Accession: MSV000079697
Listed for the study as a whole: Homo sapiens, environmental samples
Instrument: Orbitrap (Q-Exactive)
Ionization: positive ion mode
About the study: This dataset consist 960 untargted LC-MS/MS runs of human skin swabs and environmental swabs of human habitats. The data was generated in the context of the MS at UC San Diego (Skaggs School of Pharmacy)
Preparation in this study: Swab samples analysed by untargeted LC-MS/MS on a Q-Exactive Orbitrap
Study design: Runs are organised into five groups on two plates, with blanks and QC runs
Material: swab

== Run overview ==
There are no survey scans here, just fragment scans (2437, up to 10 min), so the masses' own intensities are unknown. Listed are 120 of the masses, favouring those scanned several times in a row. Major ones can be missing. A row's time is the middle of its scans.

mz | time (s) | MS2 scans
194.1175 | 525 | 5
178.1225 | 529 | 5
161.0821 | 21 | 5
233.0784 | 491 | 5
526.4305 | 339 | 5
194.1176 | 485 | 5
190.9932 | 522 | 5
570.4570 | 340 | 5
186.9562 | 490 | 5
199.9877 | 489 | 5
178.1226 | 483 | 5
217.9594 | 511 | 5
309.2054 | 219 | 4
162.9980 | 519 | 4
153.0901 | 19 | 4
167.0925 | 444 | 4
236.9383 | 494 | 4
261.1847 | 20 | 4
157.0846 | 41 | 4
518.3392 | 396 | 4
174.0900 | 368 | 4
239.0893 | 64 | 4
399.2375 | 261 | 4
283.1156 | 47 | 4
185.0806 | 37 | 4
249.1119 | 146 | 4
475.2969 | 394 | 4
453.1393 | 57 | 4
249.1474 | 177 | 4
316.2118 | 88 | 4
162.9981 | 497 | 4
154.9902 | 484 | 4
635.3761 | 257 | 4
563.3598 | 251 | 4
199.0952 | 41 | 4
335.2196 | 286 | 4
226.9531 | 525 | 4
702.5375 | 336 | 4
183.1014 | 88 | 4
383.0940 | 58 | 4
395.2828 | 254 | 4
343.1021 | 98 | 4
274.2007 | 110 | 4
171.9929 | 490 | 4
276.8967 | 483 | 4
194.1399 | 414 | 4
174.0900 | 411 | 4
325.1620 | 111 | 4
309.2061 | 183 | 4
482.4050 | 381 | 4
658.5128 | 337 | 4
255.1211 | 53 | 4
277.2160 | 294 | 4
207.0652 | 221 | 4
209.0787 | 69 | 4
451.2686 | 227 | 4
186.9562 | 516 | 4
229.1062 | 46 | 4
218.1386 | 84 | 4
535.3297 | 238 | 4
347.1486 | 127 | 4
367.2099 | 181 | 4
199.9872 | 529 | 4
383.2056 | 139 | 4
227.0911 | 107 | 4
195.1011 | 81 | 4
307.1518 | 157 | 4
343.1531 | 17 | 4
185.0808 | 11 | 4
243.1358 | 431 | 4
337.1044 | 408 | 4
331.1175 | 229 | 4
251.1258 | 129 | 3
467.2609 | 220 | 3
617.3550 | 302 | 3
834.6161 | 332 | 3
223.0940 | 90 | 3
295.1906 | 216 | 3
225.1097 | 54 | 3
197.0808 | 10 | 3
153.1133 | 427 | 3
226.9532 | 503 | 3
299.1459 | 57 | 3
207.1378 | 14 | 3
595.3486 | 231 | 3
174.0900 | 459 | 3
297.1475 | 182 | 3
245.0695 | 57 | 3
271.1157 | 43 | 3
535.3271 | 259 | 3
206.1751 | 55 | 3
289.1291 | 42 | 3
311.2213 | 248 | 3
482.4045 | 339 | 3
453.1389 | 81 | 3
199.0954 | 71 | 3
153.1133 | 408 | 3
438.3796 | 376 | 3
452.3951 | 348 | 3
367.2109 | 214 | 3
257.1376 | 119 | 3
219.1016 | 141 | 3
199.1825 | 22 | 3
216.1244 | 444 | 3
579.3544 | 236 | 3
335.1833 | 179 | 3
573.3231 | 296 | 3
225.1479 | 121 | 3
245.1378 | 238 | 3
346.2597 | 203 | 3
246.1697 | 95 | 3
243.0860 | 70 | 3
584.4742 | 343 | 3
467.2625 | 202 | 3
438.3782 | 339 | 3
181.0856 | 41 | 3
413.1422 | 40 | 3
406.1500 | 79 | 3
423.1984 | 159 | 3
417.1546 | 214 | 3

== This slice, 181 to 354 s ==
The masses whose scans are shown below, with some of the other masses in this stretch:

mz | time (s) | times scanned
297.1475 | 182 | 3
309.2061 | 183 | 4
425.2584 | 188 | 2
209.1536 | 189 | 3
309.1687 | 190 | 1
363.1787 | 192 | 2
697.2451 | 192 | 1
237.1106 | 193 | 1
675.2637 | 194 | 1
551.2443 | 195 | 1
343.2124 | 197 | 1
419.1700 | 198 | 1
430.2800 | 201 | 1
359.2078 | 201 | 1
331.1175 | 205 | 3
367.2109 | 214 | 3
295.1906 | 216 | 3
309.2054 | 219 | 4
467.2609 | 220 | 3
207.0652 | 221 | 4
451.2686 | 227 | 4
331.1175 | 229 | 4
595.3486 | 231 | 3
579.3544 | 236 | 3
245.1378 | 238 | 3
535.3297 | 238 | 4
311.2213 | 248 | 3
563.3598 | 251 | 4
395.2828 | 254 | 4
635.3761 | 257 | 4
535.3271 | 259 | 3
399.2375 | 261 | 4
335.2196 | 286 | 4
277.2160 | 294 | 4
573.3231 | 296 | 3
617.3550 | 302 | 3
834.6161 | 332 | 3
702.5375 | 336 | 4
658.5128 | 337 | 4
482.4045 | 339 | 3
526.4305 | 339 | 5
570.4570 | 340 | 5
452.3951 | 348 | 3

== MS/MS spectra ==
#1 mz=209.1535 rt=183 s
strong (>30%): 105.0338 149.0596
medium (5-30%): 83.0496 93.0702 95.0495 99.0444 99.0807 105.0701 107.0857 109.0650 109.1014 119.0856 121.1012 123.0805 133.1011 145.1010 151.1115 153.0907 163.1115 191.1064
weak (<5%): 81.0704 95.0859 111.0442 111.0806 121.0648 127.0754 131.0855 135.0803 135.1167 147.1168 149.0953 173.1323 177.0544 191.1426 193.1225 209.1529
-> C13H21O2+; most likely C13H20O2 as [M+H]+. No structure assigned. This scan alone may not settle the call.
Peaks:
- m/z 81.0704 C6H9+
- m/z 83.0496 C5H7O+
- m/z 93.0702 C7H9+
- m/z 95.0495 C6H7O+
- m/z 99.0444 C5H7O2+
- m/z 99.0807 C6H11O+
- m/z 105.0338 C7H5O+
- m/z 105.0701 C8H9+
- m/z 107.0857 C8H11+
- m/z 109.0650 C7H9O+
- m/z 109.1014 C8H13+
- m/z 111.0442 C6H7O2+
- m/z 111.0806 C7H11O+
- m/z 119.0856 C9H11+
- m/z 135.1167 C10H15+
- m/z 145.1010 C11H13+
- m/z 147.1168 C11H15+
- m/z 151.1115 C10H15O+
- m/z 163.1115 C11H15O+
- m/z 173.1323 C13H17+
- m/z 191.1426 C13H19O+
- m/z 209.1529 C13H21O2+ precursor

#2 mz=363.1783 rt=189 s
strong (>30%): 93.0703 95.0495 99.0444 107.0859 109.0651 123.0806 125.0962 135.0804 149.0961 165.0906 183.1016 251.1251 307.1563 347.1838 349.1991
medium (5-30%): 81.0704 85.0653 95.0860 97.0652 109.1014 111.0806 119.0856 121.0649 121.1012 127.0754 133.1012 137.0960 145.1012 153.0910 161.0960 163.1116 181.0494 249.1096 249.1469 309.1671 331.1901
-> Ion formula probably C20H27O6+.
Peaks:
- m/z 81.0704 C6H9+
- m/z 85.0653 C5H9O+
- m/z 93.0703 C7H9+
- m/z 95.0495 C6H7O+
- m/z 95.0860 C7H11+
- m/z 97.0652 C6H9O+
- m/z 99.0444 C5H7O2+
- m/z 107.0859 C8H11+
- m/z 109.0651 C7H9O+
- m/z 109.1014 C8H13+
- m/z 111.0806 C7H11O+
- m/z 119.0856 C9H11+
- m/z 121.0649 C8H9O+
- m/z 127.0754 C7H11O2+
- m/z 137.0960 C9H13O+
- m/z 145.1012 C11H13+
- m/z 161.0960 C11H13O+
- m/z 163.1116 C11H15O+
- m/z 165.0906 C10H13O2+
- m/z 181.0494 C9H9O4+
- m/z 183.1016 C10H15O3+

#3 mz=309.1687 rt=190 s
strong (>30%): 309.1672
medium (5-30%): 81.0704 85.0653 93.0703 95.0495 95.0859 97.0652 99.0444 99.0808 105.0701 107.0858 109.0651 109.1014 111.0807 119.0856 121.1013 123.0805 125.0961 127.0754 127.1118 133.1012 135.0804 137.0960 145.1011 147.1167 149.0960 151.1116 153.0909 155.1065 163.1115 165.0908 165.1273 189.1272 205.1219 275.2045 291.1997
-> Neutral losses: C6H10O4 to 163.1115, C6H10O5 to 147.1167. Tentative formulas, best first: C17H25O5+, score 0.83. Under C17H25O5+: peaks explained: 205.1219 C13H17O2+, 189.1272 C13H17O+, 165.1273 C11H17O+, 165.0908 C10H13O2+, 163.1115 C11H15O+, 155.1065 C9H15O2+, 151.1116 C10H15O+, 147.1167 C11H15+, 145.1011 C11H13+, 137.0960 C9H13O+, 127.1118 C8H15O+, 127.0754 C7H11O2+, 119.0856 C9H11+, 111.0807 C7H11O+, 109.1014 C8H13+, 109.0651 C7H9O+, 107.0858 C8H11+, 105.0701 C8H9+, 99.0808 C6H11O+, 99.0444 C5H7O2+, 97.0652 C6H9O+, 95.0859 C7H11+, 95.0495 C6H7O+, 93.0703 C7H9+, 85.0653 C5H9O+, 81.0704 C6H9+. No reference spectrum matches.

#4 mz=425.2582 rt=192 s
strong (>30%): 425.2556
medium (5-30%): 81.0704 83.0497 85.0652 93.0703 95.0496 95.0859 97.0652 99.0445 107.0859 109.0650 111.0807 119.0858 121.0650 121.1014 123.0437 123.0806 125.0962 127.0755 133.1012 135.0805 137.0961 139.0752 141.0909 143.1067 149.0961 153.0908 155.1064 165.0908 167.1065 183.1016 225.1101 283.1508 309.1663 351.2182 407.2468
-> Low-mass fragments fit 143.1067 C8H15O2+, 141.0909 C8H13O2+, 137.0961 C9H13O+, 127.0755 C7H11O2+, 121.0650 C8H9O+, 119.0858 C9H11+, 111.0807 C7H11O+, 109.0650 C7H9O+, 107.0859 C8H11+, 99.0445 C5H7O2+, 97.0652 C6H9O+, 95.0859 C7H11+, 95.0496 C6H7O+, 93.0703 C7H9+, 85.0652 C5H9O+, 83.0497 C5H7O+, 81.0704 C6H9+. Tentative formulas, best first: C21H37N4O3S+, score 0.27. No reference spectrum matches.

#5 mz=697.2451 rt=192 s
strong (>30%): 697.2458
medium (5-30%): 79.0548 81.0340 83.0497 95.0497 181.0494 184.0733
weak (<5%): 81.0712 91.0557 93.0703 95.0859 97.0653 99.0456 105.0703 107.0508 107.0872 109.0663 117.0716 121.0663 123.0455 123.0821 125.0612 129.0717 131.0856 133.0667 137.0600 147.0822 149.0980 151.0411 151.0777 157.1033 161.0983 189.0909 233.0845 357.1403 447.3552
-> Tentatively COc1cc(CC(CO)C(CO)Cc2ccc(OC3OC(COC(=O)c4ccc(O)c(OC)c4)C(O)C(O)C3O)c(OC)c2)ccc1O or a related isomer (C34H42O14, [M+Na]+). This ion alone may not settle the call.
Peaks:
- m/z 79.0548 C6H7+
- m/z 81.0340 C5H5O+
- m/z 83.0497 C5H7O+
- m/z 93.0703 C7H9+
- m/z 95.0497 C6H7O+
- m/z 95.0859 C7H11+
- m/z 97.0653 C6H9O+
- m/z 105.0703 C8H9+
- m/z 131.0856 C10H11+
- m/z 137.0600 C8H9O2+
- m/z 181.0494 C9H9O4+
- m/z 189.0909 C12H13O2+
- m/z 357.1403 C13H25O11+
- m/z 697.2458 C34H42NaO14+ precursor

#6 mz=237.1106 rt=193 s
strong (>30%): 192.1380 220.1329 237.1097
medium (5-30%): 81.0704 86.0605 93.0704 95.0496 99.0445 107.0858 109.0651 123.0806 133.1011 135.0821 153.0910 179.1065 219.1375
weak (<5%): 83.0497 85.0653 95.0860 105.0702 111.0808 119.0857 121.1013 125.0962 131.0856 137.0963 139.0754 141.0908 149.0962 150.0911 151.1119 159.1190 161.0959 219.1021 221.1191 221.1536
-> Low-mass fragments fit 151.1119 C10H15O+, 141.0908 C8H13O2+, 137.0963 C9H13O+, 131.0856 C10H11+, 119.0857 C9H11+, 111.0808 C7H11O+, 109.0651 C7H9O+, 107.0858 C8H11+, 105.0702 C8H9+, 99.0445 C5H7O2+, 95.0860 C7H11+, 95.0496 C6H7O+, 93.0704 C7H9+, 86.0605 C4H8NO+, 85.0653 C5H9O+, 83.0497 C5H7O+, 81.0704 C6H9+. No formula scored well. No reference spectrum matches.

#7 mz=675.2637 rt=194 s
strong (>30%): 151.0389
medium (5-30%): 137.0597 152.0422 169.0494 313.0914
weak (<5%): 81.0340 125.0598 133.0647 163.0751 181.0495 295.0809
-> Comes out with scan 5, and the two masses fit one molecule, C34H42O14, as [M+Na]+ there and [M+H]+ here. Tentatively COc1cc(CC(CO)C(CO)Cc2ccc(OC3OC(COC(=O)c4ccc(O)c(OC)c4)C(O)C(O)C3O)c(OC)c2)ccc1O or a related isomer (C34H42O14, [M+H]+). Likely class: Lignan glycosides.
Candidates for C34H42O14 [M+H]+, with the chance of each:
- COc1cc(CC(CO)C(CO)Cc2ccc(OC3OC(COC(=O)c4ccc(O)c(OC)c4)C(O)C(O)C3O)c(OC)c2)ccc1O (0.41)
- other (0.59)
Peaks:
- m/z 137.0597 C8H9O2+
- m/z 151.0389 C8H7O3+
- m/z 169.0494 C8H9O4+
- m/z 313.0914 C14H17O8+

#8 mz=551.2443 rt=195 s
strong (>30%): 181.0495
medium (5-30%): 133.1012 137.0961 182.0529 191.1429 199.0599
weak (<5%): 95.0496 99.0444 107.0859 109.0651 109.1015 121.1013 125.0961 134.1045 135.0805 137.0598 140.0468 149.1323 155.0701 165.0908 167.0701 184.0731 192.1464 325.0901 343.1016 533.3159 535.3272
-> Low-mass fragments fit 137.0961 C9H13O+. Tentative formulas, best first: C23H39N2O13+, score 0.47. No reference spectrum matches.

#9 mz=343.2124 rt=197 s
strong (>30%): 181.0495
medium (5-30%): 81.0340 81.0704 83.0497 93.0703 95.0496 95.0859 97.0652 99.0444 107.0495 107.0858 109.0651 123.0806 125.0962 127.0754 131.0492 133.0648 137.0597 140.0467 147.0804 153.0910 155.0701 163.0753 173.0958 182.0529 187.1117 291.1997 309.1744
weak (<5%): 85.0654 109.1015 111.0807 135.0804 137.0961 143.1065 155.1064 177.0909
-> Ion formula probably C18H31O6+. This scan alone may not settle the call.
Peaks:
- m/z 81.0340 C5H5O+
- m/z 81.0704 C6H9+
- m/z 83.0497 C5H7O+
- m/z 85.0654 C5H9O+
- m/z 93.0703 C7H9+
- m/z 95.0496 C6H7O+
- m/z 95.0859 C7H11+
- m/z 97.0652 C6H9O+
- m/z 99.0444 C5H7O2+
- m/z 107.0495 C7H7O+
- m/z 107.0858 C8H11+
- m/z 109.0651 C7H9O+
- m/z 109.1015 C8H13+
- m/z 111.0807 C7H11O+
- m/z 127.0754 C7H11O2+
- m/z 131.0492 C9H7O+
- m/z 133.0648 C9H9O+
- m/z 137.0597 C8H9O2+
- m/z 137.0961 C9H13O+
- m/z 143.1065 C8H15O2+
- m/z 147.0804 C10H11O+
- m/z 155.0701 C8H11O3+
- m/z 155.1064 C9H15O2+
- m/z 163.0753 C10H11O2+
- m/z 173.0958 C12H13O+
- m/z 177.0909 C11H13O2+
- m/z 181.0495 C9H9O4+
- m/z 187.1117 C13H15O+

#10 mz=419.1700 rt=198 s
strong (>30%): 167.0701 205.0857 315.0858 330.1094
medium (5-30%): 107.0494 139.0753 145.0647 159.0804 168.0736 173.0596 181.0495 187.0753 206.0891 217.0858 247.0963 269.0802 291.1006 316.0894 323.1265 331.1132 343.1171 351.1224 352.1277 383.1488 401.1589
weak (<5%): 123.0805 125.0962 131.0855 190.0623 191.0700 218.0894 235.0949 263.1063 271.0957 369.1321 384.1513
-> Likely syringaresinol, COc1cc(C2OCC3C(c4cc(OC)c(O)c(OC)c4)OCC23)cc(OC)c1O or a close isomer (C22H26O8, [M+H]+).
Candidates for C22H26O8 [M+H]+, with the chance of each:
- syringaresinol, COc1cc(C2OCC3C(c4cc(OC)c(O)c(OC)c4)OCC23)cc(OC)c1O (0.33)
- other (0.67)
Peaks:
- m/z 107.0494 C7H7O+
- m/z 139.0753 C8H11O2+
- m/z 145.0647 C10H9O+
- m/z 159.0804 C11H11O+
- m/z 167.0701 C9H11O3+
- m/z 173.0596 C11H9O2+
- m/z 181.0495 C9H9O4+
- m/z 187.0753 C12H11O2+
- m/z 205.0857 C12H13O3+
- m/z 217.0858 C13H13O3+
- m/z 247.0963 C14H15O4+
- m/z 269.0802 C16H13O4+
- m/z 271.0957 C16H15O4+
- m/z 291.1006 C19H15O3+
- m/z 315.0858 C17H15O6+
- m/z 323.1265 C20H19O4+
- m/z 330.1094 C18H18O6+•
- m/z 343.1171 C19H19O6+
- m/z 351.1224 C21H19O5+
- m/z 369.1321 C21H21O6+
- m/z 383.1488 C22H23O6+
- m/z 401.1589 C22H25O7+

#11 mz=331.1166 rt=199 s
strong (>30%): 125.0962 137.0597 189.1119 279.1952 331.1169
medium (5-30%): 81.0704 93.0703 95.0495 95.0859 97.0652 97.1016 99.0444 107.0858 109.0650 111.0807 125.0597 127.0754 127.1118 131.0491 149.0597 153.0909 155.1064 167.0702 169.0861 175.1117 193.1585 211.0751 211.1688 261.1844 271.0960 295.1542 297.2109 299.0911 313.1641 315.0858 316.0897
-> Ion formula probably C18H19O6+. This scan alone may not settle the call.
Peaks:
- m/z 81.0704 C6H9+
- m/z 93.0703 C7H9+
- m/z 95.0495 C6H7O+
- m/z 95.0859 C7H11+
- m/z 97.0652 C6H9O+
- m/z 97.1016 C7H13+
- m/z 99.0444 C5H7O2+
- m/z 107.0858 C8H11+
- m/z 109.0650 C7H9O+
- m/z 111.0807 C7H11O+
- m/z 125.0597 C7H9O2+
- m/z 127.0754 C7H11O2+
- m/z 131.0491 C9H7O+
- m/z 137.0597 C8H9O2+
- m/z 149.0597 C9H9O2+
- m/z 167.0702 C9H11O3+
- m/z 169.0861 C9H13O3+
- m/z 175.1117 C12H15O+
- m/z 211.0751 C14H11O2+
- m/z 271.0960 C16H15O4+
- m/z 299.0911 C17H15O5+
- m/z 315.0858 C17H15O6+
- m/z 331.1169 C18H19O6+ precursor

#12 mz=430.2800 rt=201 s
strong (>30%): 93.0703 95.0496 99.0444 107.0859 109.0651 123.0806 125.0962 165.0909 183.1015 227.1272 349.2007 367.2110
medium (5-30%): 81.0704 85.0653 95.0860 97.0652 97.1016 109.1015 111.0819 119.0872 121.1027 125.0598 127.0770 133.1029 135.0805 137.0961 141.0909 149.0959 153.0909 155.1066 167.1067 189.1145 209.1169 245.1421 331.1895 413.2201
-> The ion is C22H40NO7+. This scan alone may not settle the call.
Peaks:
- m/z 81.0704 C6H9+
- m/z 85.0653 C5H9O+
- m/z 93.0703 C7H9+
- m/z 95.0496 C6H7O+
- m/z 95.0860 C7H11+
- m/z 97.0652 C6H9O+
- m/z 97.1016 C7H13+
- m/z 99.0444 C5H7O2+
- m/z 107.0859 C8H11+
- m/z 109.0651 C7H9O+
- m/z 109.1015 C8H13+
- m/z 125.0598 C7H9O2+
- m/z 137.0961 C9H13O+
- m/z 141.0909 C8H13O2+
- m/z 155.1066 C9H15O2+
- m/z 165.0909 C10H13O2+
- m/z 167.1067 C10H15O2+
- m/z 183.1015 C10H15O3+
- m/z 189.1145 C12H15NO+•
- m/z 209.1169 C12H17O3+
- m/z 227.1272 C12H19O4+
- m/z 331.1895 C20H27O4+
- m/z 349.2007 C20H29O5+
- m/z 367.2110 C20H31O6+

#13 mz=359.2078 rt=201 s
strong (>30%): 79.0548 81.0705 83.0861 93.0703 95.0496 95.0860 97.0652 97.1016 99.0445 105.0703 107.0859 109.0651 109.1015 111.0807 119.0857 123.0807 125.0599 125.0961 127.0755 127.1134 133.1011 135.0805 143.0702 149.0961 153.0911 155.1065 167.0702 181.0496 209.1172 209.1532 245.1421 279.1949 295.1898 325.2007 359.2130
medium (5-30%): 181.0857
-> Low-mass fragments fit 155.1065 C9H15O2+, 143.0702 C7H11O3+, 127.0755 C7H11O2+, 125.0599 C7H9O2+, 119.0857 C9H11+, 111.0807 C7H11O+, 109.1015 C8H13+, 109.0651 C7H9O+, 107.0859 C8H11+, 105.0703 C8H9+, 99.0445 C5H7O2+, 97.1016 C7H13+, 97.0652 C6H9O+, 95.0860 C7H11+, 95.0496 C6H7O+, 93.0703 C7H9+, 83.0861 C6H11+, 81.0705 C6H9+, 79.0548 C6H7+. Tentative formulas, best first: C19H27N4O3+, score 0.27. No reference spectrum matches.

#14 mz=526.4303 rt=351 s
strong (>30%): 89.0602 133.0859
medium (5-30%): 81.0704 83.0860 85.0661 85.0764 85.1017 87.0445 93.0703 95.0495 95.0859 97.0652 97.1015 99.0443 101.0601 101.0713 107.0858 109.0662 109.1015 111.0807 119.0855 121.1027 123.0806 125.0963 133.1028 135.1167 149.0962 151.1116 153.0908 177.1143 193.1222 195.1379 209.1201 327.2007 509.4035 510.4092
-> Ion formula probably C27H60NO8+. This scan alone may not settle the call.
Peaks:
- m/z 81.0704 C6H9+
- m/z 83.0860 C6H11+
- m/z 85.1017 C6H13+
- m/z 87.0445 C4H7O2+
- m/z 93.0703 C7H9+
- m/z 95.0495 C6H7O+
- m/z 95.0859 C7H11+
- m/z 97.0652 C6H9O+
- m/z 97.1015 C7H13+
- m/z 99.0443 C5H7O2+
- m/z 101.0601 C5H9O2+
- m/z 107.0858 C8H11+
- m/z 109.1015 C8H13+
- m/z 111.0807 C7H11O+
- m/z 119.0855 C9H11+
- m/z 135.1167 C10H15+
- m/z 151.1116 C10H15O+
- m/z 193.1222 C12H17O2+
- m/z 195.1379 C12H19O2+
- m/z 327.2007 C14H31O8+
- m/z 509.4035 C27H57O8+

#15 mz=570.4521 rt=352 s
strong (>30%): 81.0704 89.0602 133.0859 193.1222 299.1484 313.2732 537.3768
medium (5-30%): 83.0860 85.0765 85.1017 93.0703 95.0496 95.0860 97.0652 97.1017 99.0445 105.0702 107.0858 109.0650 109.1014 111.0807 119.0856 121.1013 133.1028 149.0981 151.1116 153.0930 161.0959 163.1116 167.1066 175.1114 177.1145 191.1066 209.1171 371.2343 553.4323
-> Low-mass fragments fit 163.1116 C11H15O+, 151.1116 C10H15O+, 119.0856 C9H11+, 111.0807 C7H11O+, 109.1014 C8H13+, 109.0650 C7H9O+, 107.0858 C8H11+, 105.0702 C8H9+, 99.0445 C5H7O2+, 97.1017 C7H13+, 97.0652 C6H9O+, 95.0860 C7H11+, 95.0496 C6H7O+, 93.0703 C7H9+, 89.0602 C4H9O2+, 85.1017 C6H13+, 85.0765 C4H9N2+, 83.0860 C6H11+, 81.0704 C6H9+. No formula scored well. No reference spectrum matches.

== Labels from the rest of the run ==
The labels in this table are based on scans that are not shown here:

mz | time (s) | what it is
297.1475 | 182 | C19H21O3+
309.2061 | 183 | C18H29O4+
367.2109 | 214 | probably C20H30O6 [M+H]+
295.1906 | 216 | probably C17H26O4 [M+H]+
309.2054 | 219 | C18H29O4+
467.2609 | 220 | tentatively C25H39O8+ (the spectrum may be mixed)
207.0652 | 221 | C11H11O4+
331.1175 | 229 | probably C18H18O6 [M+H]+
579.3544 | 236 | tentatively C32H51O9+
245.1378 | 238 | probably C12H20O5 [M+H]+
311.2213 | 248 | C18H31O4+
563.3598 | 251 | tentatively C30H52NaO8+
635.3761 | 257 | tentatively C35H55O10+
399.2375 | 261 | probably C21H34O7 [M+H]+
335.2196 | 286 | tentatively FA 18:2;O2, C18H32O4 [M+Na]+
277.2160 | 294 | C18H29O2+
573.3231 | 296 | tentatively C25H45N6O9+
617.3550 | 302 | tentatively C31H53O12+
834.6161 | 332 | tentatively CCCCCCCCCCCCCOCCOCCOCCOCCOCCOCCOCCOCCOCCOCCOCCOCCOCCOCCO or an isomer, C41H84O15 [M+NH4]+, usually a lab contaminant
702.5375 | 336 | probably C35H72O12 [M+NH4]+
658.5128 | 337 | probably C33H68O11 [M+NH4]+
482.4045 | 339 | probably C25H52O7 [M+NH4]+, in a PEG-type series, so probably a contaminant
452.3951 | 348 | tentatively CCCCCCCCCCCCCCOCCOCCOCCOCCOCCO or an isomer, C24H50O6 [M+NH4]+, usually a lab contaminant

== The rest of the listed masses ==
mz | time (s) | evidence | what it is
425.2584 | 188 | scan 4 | not assigned
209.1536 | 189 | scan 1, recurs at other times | probably C13H20O2 [M+H]+ (perhaps background, or a peak's tail)
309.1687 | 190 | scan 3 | not assigned
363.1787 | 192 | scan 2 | tentatively C20H27O6+
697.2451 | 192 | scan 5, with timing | probably [M+Na]+ of the molecule that gives 675.2637 (C34H42O14)
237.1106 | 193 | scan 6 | not assigned
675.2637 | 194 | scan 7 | tentatively COc1cc(CC(CO)C(CO)Cc2ccc(OC3OC(COC(=O)c4ccc(O)c(OC)c4)C(O)C(O)C3O)c(OC)c2)ccc1O or an isomer, C34H42O14 [M+H]+
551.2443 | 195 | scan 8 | not assigned
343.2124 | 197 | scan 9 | tentatively C18H31O6+
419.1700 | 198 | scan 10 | likely syringaresinol or an isomer, C22H26O8 [M+H]+
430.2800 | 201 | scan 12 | probably C22H40NO7+
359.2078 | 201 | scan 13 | not assigned
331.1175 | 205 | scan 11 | tentatively C18H19O6+
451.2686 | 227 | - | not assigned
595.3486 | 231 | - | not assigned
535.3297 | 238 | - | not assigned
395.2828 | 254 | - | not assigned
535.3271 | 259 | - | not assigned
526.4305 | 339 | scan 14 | tentatively C27H60NO8+, in a PEG-type series, so probably a contaminant
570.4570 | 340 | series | likely a PEG-type polymer or detergent, one of a series with steps of C2H4O

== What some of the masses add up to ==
- At 194 s, 2 masses probably come from one molecule, tentatively COc1cc(CC(CO)C(CO)Cc2ccc(OC3OC(COC(=O)c4ccc(O)c(OC)c4)C(O)C(O)C3O)c(OC)c2)ccc1O or an isomer (C34H42O14): 675.2637 [M+H]+ and 697.2451 [M+Na]+.